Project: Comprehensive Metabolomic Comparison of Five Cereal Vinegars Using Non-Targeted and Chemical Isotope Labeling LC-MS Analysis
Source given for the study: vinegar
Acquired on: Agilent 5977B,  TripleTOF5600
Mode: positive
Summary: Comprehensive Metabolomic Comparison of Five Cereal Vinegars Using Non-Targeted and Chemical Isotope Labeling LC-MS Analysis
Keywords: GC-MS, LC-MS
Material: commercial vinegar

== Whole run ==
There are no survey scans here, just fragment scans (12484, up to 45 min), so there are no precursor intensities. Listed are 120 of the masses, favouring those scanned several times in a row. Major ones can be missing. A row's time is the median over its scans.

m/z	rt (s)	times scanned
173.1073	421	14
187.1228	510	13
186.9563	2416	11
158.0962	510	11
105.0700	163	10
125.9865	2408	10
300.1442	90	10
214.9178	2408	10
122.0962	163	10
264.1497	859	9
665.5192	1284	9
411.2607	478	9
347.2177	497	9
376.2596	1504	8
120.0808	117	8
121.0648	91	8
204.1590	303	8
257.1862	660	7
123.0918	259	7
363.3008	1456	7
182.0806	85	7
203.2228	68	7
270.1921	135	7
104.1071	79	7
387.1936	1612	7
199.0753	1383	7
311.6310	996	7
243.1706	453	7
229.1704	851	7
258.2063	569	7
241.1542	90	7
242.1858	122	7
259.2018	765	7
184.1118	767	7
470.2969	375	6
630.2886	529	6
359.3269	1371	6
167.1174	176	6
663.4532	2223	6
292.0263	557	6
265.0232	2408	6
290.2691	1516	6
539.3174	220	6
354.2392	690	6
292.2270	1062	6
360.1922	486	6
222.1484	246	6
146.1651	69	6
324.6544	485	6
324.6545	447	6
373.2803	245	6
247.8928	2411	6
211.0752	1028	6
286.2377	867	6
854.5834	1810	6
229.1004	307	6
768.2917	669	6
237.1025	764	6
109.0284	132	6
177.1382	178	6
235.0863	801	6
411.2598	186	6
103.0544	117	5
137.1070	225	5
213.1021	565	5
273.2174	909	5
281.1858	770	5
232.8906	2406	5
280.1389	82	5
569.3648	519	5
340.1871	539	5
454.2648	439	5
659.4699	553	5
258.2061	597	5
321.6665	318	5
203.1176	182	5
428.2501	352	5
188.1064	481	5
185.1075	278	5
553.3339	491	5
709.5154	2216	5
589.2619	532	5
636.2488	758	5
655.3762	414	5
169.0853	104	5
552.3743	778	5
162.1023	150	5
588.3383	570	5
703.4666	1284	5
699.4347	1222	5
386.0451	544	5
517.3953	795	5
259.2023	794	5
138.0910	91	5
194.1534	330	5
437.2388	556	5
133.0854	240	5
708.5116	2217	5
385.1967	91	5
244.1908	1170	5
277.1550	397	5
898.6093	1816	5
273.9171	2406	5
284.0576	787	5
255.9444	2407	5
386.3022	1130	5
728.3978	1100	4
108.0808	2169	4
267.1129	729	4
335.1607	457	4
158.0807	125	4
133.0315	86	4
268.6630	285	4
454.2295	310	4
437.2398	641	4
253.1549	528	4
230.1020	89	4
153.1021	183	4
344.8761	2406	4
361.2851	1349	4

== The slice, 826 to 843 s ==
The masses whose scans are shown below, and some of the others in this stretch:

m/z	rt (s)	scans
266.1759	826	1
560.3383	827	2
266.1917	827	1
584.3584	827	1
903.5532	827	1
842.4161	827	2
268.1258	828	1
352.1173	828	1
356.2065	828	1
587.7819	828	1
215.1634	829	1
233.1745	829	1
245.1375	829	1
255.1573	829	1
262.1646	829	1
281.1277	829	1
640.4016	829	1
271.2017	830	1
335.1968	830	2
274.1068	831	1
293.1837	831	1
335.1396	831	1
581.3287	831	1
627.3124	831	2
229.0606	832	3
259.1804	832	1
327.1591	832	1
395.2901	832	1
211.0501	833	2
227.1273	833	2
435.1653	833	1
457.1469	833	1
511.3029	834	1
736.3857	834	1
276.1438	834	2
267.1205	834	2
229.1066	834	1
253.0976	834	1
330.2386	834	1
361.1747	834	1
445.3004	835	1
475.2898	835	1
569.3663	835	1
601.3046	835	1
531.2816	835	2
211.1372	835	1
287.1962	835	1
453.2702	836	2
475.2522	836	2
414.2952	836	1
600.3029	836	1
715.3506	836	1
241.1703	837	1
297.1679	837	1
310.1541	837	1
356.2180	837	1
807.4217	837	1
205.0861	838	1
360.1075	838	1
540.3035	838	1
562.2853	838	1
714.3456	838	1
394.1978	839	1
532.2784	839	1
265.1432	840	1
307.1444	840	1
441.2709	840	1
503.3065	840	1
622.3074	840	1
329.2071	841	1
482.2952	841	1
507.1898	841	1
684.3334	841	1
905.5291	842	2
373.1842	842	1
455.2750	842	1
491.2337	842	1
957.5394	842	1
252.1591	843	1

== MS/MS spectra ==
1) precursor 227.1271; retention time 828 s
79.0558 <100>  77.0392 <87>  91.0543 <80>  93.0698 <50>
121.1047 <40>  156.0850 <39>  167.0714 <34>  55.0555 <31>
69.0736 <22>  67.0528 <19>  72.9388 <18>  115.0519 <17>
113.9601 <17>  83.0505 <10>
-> Ion formula probably C12H19O4+. Confidence 0.69.
Peak formulas, by exact mass: 167.0714 C9H11O3+; 93.0698 C7H9+; 91.0543 C7H7+; 77.0392 C6H5+; 55.0555 C4H7+

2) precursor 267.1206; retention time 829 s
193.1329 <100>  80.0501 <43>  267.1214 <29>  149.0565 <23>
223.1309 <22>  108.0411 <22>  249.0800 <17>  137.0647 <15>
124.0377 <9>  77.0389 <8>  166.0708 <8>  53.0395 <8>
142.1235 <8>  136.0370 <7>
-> The ion is C12H20NaO5+. This ion alone may not settle the call. Much of the strong signal is not assigned to this ion.

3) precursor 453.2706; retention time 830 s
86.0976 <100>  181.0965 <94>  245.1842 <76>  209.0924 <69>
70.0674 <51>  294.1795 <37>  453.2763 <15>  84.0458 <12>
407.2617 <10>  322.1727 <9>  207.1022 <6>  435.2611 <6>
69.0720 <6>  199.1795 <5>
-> Likely formula C22H36N4O6 ([M+H]+, ion C22H37N4O6+). Confidence 0.86.
Peak formulas, by exact mass: 453.2763 precursor; 435.2611 C22H35N4O5+; 294.1795 C15H24N3O3+; 245.1842 C12H25N2O3+; 209.0924 C10H13N2O3+; 207.1022 C12H15O3+; 199.1795 C11H23N2O+; 181.0965 C9H13N2O2+; 86.0976 C5H12N+

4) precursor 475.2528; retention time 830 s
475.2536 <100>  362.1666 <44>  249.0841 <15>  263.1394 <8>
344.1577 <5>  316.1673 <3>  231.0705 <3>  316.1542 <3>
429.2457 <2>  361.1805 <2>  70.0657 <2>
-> Elutes with scan 3, and the two masses fit one molecule, C22H36N4O6, as [M+H]+ there and [M+Na]+ here. The ion is then C22H36N4NaO6+.
Peak formulas, by exact mass: 475.2536 precursor; 429.2457 C21H34N4NaO4+; 362.1666 C16H25N3NaO5+; 344.1577 C16H23N3NaO4+; 231.0705 C5H12N4NaO5+

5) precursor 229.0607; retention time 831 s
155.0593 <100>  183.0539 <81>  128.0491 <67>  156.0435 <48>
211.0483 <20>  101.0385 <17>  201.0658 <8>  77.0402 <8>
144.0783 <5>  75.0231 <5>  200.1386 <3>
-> Likely formula C12H8N2O3 ([M+H]+, ion C12H9N2O3+). Confidence 1.00.
Peak formulas, by exact mass: 201.0658 C11H9N2O2+; 156.0435 C10H6NO+; 155.0593 C10H7N2+; 128.0491 C9H6N+; 101.0385 C8H5+

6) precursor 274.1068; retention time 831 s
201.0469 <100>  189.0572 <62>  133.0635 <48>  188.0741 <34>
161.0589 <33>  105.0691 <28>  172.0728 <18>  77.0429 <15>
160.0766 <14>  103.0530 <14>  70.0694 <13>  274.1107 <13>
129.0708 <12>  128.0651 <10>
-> Ion formula probably C15H16NO4+.

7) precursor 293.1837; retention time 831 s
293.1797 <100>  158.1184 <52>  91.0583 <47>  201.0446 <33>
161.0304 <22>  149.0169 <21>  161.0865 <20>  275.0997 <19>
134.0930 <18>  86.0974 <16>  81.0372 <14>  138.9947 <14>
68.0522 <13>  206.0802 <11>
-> Small ions: 158.1184 C8H16NO2+, 86.0974 C5H12N+. Formula: undetermined. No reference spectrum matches.

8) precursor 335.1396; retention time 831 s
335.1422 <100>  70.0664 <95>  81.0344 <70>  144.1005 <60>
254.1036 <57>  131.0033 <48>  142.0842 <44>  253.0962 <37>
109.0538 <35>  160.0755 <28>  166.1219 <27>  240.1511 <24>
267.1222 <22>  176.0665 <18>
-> Small ions: 81.0344 C5H5O+. Formula: undetermined. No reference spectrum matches.

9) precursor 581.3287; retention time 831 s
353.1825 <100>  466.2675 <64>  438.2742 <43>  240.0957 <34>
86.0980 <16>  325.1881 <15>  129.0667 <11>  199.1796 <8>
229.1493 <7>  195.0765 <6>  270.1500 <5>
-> Likely formula C27H44N6O8 ([M+H]+, ion C27H45N6O8+). Confidence 0.98. Likely class: Polypeptides.
Peak formulas, by exact mass: 466.2675 C22H36N5O6+; 353.1825 C16H25N4O5+; 270.1500 C17H20NO2+; 199.1796 C11H23N2O+; 195.0765 C9H11N2O3+; 129.0667 C5H9N2O2+

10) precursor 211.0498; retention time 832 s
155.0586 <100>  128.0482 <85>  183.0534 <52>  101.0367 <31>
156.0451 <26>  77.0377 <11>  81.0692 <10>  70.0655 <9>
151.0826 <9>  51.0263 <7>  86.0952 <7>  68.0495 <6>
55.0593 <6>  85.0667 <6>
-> Comes out with scan 5, and the two masses fit one molecule, C12H8N2O3, as [M+H]+ there and [M+H-H2O]+ here. That would make the ion C12H7N2O2+.

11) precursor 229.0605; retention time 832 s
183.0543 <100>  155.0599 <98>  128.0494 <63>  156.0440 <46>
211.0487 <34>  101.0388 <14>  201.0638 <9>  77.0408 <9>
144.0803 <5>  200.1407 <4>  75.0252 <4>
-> Likely formula C12H8N2O3 ([M+H]+, ion C12H9N2O3+). Confidence 1.00.
Peak formulas, by exact mass: 211.0487 C12H7N2O2+; 183.0543 C11H7N2O+; 156.0440 C10H6NO+; 155.0599 C10H7N2+; 128.0494 C9H6N+; 101.0388 C8H5+

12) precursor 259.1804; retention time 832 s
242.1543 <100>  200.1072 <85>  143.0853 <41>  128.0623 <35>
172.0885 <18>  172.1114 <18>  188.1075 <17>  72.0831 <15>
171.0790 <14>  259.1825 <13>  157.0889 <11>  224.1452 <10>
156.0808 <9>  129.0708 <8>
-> Likely formula C16H22N2O ([M+H]+, ion C16H23N2O+). Confidence 0.91.
Peak formulas, by exact mass: 259.1825 precursor; 242.1543 C16H20NO+; 200.1072 C13H14NO+; 188.1075 C12H14NO+; 172.1114 C12H14N+; 172.0885 C12H12O+•; 157.0889 C11H11N+•; 156.0808 C11H10N+; 143.0853 C11H11+; 129.0708 C10H9+; 128.0623 C10H8+•

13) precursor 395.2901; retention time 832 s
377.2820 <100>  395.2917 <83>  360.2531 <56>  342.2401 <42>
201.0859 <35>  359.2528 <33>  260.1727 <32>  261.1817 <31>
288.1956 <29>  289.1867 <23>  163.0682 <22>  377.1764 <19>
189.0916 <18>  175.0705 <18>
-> Ion formula probably C22H39N2O4+. Confidence 0.81.
Peak formulas, by exact mass: 395.2917 precursor; 377.2820 C22H37N2O3+; 360.2531 C22H34NO3+; 261.1817 C12H25N2O4+; 201.0859 C8H13N2O4+; 189.0916 C12H13O2+; 175.0705 C6H11N2O4+

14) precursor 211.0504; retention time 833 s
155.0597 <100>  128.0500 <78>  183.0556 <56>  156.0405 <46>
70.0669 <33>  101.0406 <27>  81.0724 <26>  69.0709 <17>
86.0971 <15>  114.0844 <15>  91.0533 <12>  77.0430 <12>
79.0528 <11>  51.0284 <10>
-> Elutes with scan 5, and the two masses fit one molecule, C12H8N2O3, as [M+H]+ there and [M+H-H2O]+ here. So this ion is probably C12H7N2O2+.
Peak formulas, by exact mass: 183.0556 C11H7N2O+; 155.0597 C10H7N2+; 128.0500 C9H6N+

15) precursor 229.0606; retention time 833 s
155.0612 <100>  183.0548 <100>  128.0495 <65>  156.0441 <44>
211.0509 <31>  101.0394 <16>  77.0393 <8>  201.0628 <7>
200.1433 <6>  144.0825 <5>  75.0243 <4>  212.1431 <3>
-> Likely formula C12H8N2O3 ([M+H]+, ion C12H9N2O3+). Confidence 1.00.
Peak formulas, by exact mass: 211.0509 C12H7N2O2+; 183.0548 C11H7N2O+; 156.0441 C10H6NO+; 155.0612 C10H7N2+; 128.0495 C9H6N+; 101.0394 C8H5+; 77.0393 C6H5+

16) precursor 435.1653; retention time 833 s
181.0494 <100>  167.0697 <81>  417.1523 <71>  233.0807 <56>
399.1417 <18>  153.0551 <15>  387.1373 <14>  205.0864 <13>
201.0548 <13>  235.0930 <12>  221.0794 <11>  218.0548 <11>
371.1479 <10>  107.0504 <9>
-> Likely formula C22H26O9 ([M+H]+, ion C22H27O9+). Confidence 0.97.
Peak formulas, by exact mass: 417.1523 C22H25O8+; 399.1417 C22H23O7+; 371.1479 C21H23O6+; 233.0807 C13H13O4+; 221.0794 C12H13O4+; 205.0864 C12H13O3+; 201.0548 C12H9O3+; 181.0494 C9H9O4+; 167.0697 C9H11O3+; 153.0551 C8H9O3+; 107.0504 C7H7O+
Chance of each structure for C22H26O9 [M+H]+: Ciwujiatone, COc1cc(C(=O)C2COC(c3cc(OC)c(O)c(OC)c3)C2CO)cc(OC)c1O 0.45; COc1cc(C2OCC3C2COC3(O)c2cc(OC)c(O)c(OC)c2)cc(OC)c1O (in silico) 0.03; something else 0.52

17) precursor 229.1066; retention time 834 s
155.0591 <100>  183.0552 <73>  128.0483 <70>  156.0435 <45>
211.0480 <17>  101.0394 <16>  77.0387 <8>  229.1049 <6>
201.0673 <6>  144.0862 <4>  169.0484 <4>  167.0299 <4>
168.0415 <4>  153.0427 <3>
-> Small ions: 101.0394 C8H5+, 77.0387 C6H5+. Formula: undetermined. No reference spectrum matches.

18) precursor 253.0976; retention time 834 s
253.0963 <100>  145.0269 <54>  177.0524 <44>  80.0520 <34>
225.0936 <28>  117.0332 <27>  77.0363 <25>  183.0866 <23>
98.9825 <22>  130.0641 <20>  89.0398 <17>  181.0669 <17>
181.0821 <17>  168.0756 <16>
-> Small ions: 89.0398 C7H5+. Formula: undetermined. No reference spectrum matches.

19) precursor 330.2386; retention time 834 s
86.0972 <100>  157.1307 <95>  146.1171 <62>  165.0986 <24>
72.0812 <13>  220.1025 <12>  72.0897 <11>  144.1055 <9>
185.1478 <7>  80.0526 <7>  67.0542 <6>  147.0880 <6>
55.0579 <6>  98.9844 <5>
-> Small ions: 86.0972 C5H12N+, 72.0812 C4H10N+, 67.0542 C5H7+. Formula: undetermined. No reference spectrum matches.

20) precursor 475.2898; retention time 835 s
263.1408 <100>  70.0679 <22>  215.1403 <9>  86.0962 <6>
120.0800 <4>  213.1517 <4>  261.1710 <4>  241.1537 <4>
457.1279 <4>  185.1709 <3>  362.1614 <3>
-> Likely formula C25H38N4O5 ([M+H]+, ion C25H39N4O5+). Confidence 0.95. Likely class: Polypeptides.
Peak formulas, by exact mass: 263.1408 C14H19N2O3+; 215.1403 C10H19N2O3+; 120.0800 C8H10N+; 86.0962 C5H12N+

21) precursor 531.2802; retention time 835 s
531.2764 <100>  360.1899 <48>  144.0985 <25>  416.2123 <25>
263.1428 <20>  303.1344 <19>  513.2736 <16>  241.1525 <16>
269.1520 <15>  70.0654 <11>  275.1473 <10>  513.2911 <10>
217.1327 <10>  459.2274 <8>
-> Small ions: 70.0654 C4H8N+. Formula: undetermined. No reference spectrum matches.

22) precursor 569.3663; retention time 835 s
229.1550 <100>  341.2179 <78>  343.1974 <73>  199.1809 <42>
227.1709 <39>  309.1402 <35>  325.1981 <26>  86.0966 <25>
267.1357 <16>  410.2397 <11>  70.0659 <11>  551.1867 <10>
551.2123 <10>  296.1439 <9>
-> Ion formula probably C27H49N6O7+. Confidence 0.58.
Peak formulas, by exact mass: 410.2397 C19H32N5O5+; 343.1974 C15H27N4O5+; 341.2179 C16H29N4O4+; 229.1550 C11H21N2O3+; 199.1809 C11H23N2O+; 86.0966 C5H12N+; 70.0659 C4H8N+

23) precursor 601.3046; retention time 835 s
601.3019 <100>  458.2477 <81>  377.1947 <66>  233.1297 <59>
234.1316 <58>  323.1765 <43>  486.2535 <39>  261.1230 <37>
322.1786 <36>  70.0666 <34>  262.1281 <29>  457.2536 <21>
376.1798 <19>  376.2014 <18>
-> Likely formula C30H41N5O8 ([M+H]+, ion C30H42N5O8+). Confidence 0.85. Likely class: Polypeptides. The selected precursor is its M+1 isotope peak.

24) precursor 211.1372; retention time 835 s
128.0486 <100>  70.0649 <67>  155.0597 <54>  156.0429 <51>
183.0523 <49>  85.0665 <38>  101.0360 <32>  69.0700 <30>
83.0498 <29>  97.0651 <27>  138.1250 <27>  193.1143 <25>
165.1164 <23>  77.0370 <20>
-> Formula: undetermined. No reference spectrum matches.

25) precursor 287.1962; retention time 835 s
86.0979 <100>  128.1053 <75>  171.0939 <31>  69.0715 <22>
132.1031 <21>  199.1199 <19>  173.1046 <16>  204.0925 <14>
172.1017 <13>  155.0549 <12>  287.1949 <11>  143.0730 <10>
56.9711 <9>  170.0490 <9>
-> Ion formula probably C14H27N2O4+. This ion alone may not settle the call.

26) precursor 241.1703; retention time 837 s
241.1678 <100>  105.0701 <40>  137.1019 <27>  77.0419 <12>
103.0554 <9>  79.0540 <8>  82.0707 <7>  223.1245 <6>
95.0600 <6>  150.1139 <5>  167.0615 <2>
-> Small ions: 105.0701 C8H9+, 103.0554 C8H7+, 95.0600 C5H7N2+, 79.0540 C6H7+. Formula: undetermined. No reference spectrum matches.

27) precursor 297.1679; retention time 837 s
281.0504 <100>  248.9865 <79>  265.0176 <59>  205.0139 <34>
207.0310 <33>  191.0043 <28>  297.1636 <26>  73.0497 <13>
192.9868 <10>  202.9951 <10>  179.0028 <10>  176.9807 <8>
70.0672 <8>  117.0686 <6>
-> Reads as siloxane background ion. Confidence 0.95.

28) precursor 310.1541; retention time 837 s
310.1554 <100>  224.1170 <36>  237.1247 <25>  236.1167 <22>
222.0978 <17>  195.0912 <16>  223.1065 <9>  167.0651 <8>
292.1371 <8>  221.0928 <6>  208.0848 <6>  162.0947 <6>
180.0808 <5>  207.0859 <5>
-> Likely formula C18H19N3O2 ([M+H]+, ion C18H20N3O2+). Confidence 0.91.
Peak formulas, by exact mass: 310.1554 precursor; 237.1247 C15H15N3+•; 236.1167 C15H14N3+; 224.1170 C14H14N3+; 195.0912 C13H11N2+; 180.0808 C13H10N+

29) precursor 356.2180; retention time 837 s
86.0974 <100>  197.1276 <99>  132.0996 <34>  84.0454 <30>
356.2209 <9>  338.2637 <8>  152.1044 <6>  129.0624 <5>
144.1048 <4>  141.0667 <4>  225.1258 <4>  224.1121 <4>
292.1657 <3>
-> The ion is C17H30N3O5+. Confidence 1.00.
Peak formulas, by exact mass: 356.2209 precursor; 197.1276 C10H17N2O2+; 141.0667 C6H9N2O2+; 86.0974 C5H12N+; 84.0454 C4H6NO+

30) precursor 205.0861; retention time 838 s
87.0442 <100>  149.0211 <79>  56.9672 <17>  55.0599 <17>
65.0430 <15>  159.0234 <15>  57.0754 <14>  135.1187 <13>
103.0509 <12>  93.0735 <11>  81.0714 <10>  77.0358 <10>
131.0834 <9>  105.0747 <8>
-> Ion formula probably C12H13O3+. The call may need more than this one scan. Much of the strong signal is not assigned to this ion.

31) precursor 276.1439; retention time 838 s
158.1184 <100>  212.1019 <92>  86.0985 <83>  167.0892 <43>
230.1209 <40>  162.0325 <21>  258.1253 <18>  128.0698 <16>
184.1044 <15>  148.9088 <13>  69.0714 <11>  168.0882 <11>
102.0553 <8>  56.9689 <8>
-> Small ions: 158.1184 C8H16NO2+, 102.0553 C4H8NO2+. Formula: undetermined. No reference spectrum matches.

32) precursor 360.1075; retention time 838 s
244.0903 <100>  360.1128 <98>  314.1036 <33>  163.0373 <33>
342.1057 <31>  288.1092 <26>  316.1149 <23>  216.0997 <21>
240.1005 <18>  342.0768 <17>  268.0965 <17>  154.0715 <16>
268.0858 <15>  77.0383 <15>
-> Precursor loses CH2O2 to 314.1036. Small ions: 77.0383 C6H5+. Formula: undetermined. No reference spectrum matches.

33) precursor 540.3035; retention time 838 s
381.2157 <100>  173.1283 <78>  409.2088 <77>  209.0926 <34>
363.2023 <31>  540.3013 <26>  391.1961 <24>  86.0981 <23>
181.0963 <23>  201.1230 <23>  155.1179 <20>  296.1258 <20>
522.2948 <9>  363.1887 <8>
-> Formula: undetermined. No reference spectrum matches.

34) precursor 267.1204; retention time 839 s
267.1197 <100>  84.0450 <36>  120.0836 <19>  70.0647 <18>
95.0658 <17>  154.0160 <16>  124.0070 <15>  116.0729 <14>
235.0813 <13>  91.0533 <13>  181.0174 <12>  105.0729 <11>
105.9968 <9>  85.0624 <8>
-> Small ions: 84.0450 C4H6NO+, 70.0647 C4H8N+. Formula: undetermined. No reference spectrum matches.

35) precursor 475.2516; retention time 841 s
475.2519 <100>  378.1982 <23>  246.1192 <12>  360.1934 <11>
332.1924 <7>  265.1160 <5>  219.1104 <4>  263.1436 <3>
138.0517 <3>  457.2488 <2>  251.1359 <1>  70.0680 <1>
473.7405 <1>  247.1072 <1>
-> Comes out with scan 3, and the two masses fit one molecule, C22H36N4O6, as [M+H]+ there and [M+Na]+ here. So this ion is probably C22H36N4NaO6+.
Peak formulas, by exact mass: 475.2519 precursor; 378.1982 C17H29N3NaO5+; 360.1934 C19H26N3O4+; 263.1436 C19H19O+

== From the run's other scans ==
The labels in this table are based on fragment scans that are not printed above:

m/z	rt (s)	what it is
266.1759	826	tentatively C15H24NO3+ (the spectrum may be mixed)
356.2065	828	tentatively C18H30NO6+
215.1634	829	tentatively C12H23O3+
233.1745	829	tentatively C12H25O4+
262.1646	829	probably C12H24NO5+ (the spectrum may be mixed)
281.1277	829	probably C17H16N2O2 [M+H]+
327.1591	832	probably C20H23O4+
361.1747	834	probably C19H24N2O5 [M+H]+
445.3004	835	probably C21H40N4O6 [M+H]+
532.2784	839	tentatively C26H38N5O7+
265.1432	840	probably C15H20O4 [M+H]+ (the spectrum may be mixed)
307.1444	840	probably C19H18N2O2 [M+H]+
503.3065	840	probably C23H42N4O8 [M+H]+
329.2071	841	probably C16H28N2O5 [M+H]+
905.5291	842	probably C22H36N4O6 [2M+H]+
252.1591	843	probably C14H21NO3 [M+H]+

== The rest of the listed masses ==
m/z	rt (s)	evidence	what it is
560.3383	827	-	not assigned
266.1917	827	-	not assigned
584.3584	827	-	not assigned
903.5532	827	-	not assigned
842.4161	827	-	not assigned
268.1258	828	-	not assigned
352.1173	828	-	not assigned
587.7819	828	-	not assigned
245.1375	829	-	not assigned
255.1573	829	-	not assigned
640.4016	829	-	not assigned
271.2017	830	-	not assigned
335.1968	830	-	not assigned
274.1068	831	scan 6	tentatively C15H16NO4+
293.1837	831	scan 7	not assigned
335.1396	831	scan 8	not assigned
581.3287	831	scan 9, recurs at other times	probably C27H44N6O8 [M+H]+ (perhaps background, or a peak's tail)
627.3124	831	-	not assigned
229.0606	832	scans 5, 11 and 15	probably C12H8N2O3 [M+H]+
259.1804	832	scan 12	probably C16H22N2O [M+H]+
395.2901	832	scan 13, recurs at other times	tentatively C22H39N2O4+ (perhaps background, or a peak's tail)
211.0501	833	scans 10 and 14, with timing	probably [M+H-H2O]+ of the molecule that gives 229.0606 (C12H8N2O3)
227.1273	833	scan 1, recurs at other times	tentatively C12H19O4+ (perhaps background, or a peak's tail)
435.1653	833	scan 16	probably C22H26O9 [M+H]+
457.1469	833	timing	probably [M+Na]+ of the molecule that gives 435.1653 (C22H26O9)
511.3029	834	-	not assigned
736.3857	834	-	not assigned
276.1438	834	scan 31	not assigned
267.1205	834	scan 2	probably C12H20NaO5+ (the spectrum may be mixed)
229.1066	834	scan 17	not assigned
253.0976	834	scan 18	not assigned
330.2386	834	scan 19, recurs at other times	not assigned (perhaps background, or a peak's tail)
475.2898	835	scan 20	probably C25H38N4O5 [M+H]+
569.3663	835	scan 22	tentatively C27H49N6O7+
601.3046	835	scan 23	perhaps an isotope peak of C30H42N5O8+
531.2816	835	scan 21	not assigned
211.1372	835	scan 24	not assigned
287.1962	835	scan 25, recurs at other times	tentatively C14H27N2O4+ (perhaps background, or a peak's tail)
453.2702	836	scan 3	probably C22H36N4O6 [M+H]+
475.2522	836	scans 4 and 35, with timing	probably [M+Na]+ of the molecule that gives 453.2702 (C22H36N4O6)
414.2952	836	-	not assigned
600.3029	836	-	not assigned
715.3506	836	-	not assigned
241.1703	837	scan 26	not assigned
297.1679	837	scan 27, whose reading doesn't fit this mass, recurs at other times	not assigned (perhaps background, or a peak's tail)
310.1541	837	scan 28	probably C18H19N3O2 [M+H]+
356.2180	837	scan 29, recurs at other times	C17H30N3O5+ (perhaps background, or a peak's tail)
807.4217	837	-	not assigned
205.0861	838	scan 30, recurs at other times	tentatively C12H13O3+ (the spectrum may be mixed) (perhaps background, or a peak's tail)
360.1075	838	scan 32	not assigned
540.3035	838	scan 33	not assigned
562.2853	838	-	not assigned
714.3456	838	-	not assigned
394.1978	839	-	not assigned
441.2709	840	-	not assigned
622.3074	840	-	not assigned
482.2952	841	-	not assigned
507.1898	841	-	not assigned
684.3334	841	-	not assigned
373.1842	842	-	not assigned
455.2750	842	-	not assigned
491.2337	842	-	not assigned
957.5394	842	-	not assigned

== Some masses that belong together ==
- At 832 s, 2 masses probably come from one molecule, C12H8N2O3: 229.0606 [M+H]+ and 211.0501 [M+H-H2O]+.
- At 833 s, 2 masses probably come from one molecule, C22H26O9: 435.1653 [M+H]+ and 457.1469 [M+Na]+.
- At 836 s, 2 masses probably come from one molecule, C22H36N4O6: 453.2702 [M+H]+ and 475.2522 [M+Na]+.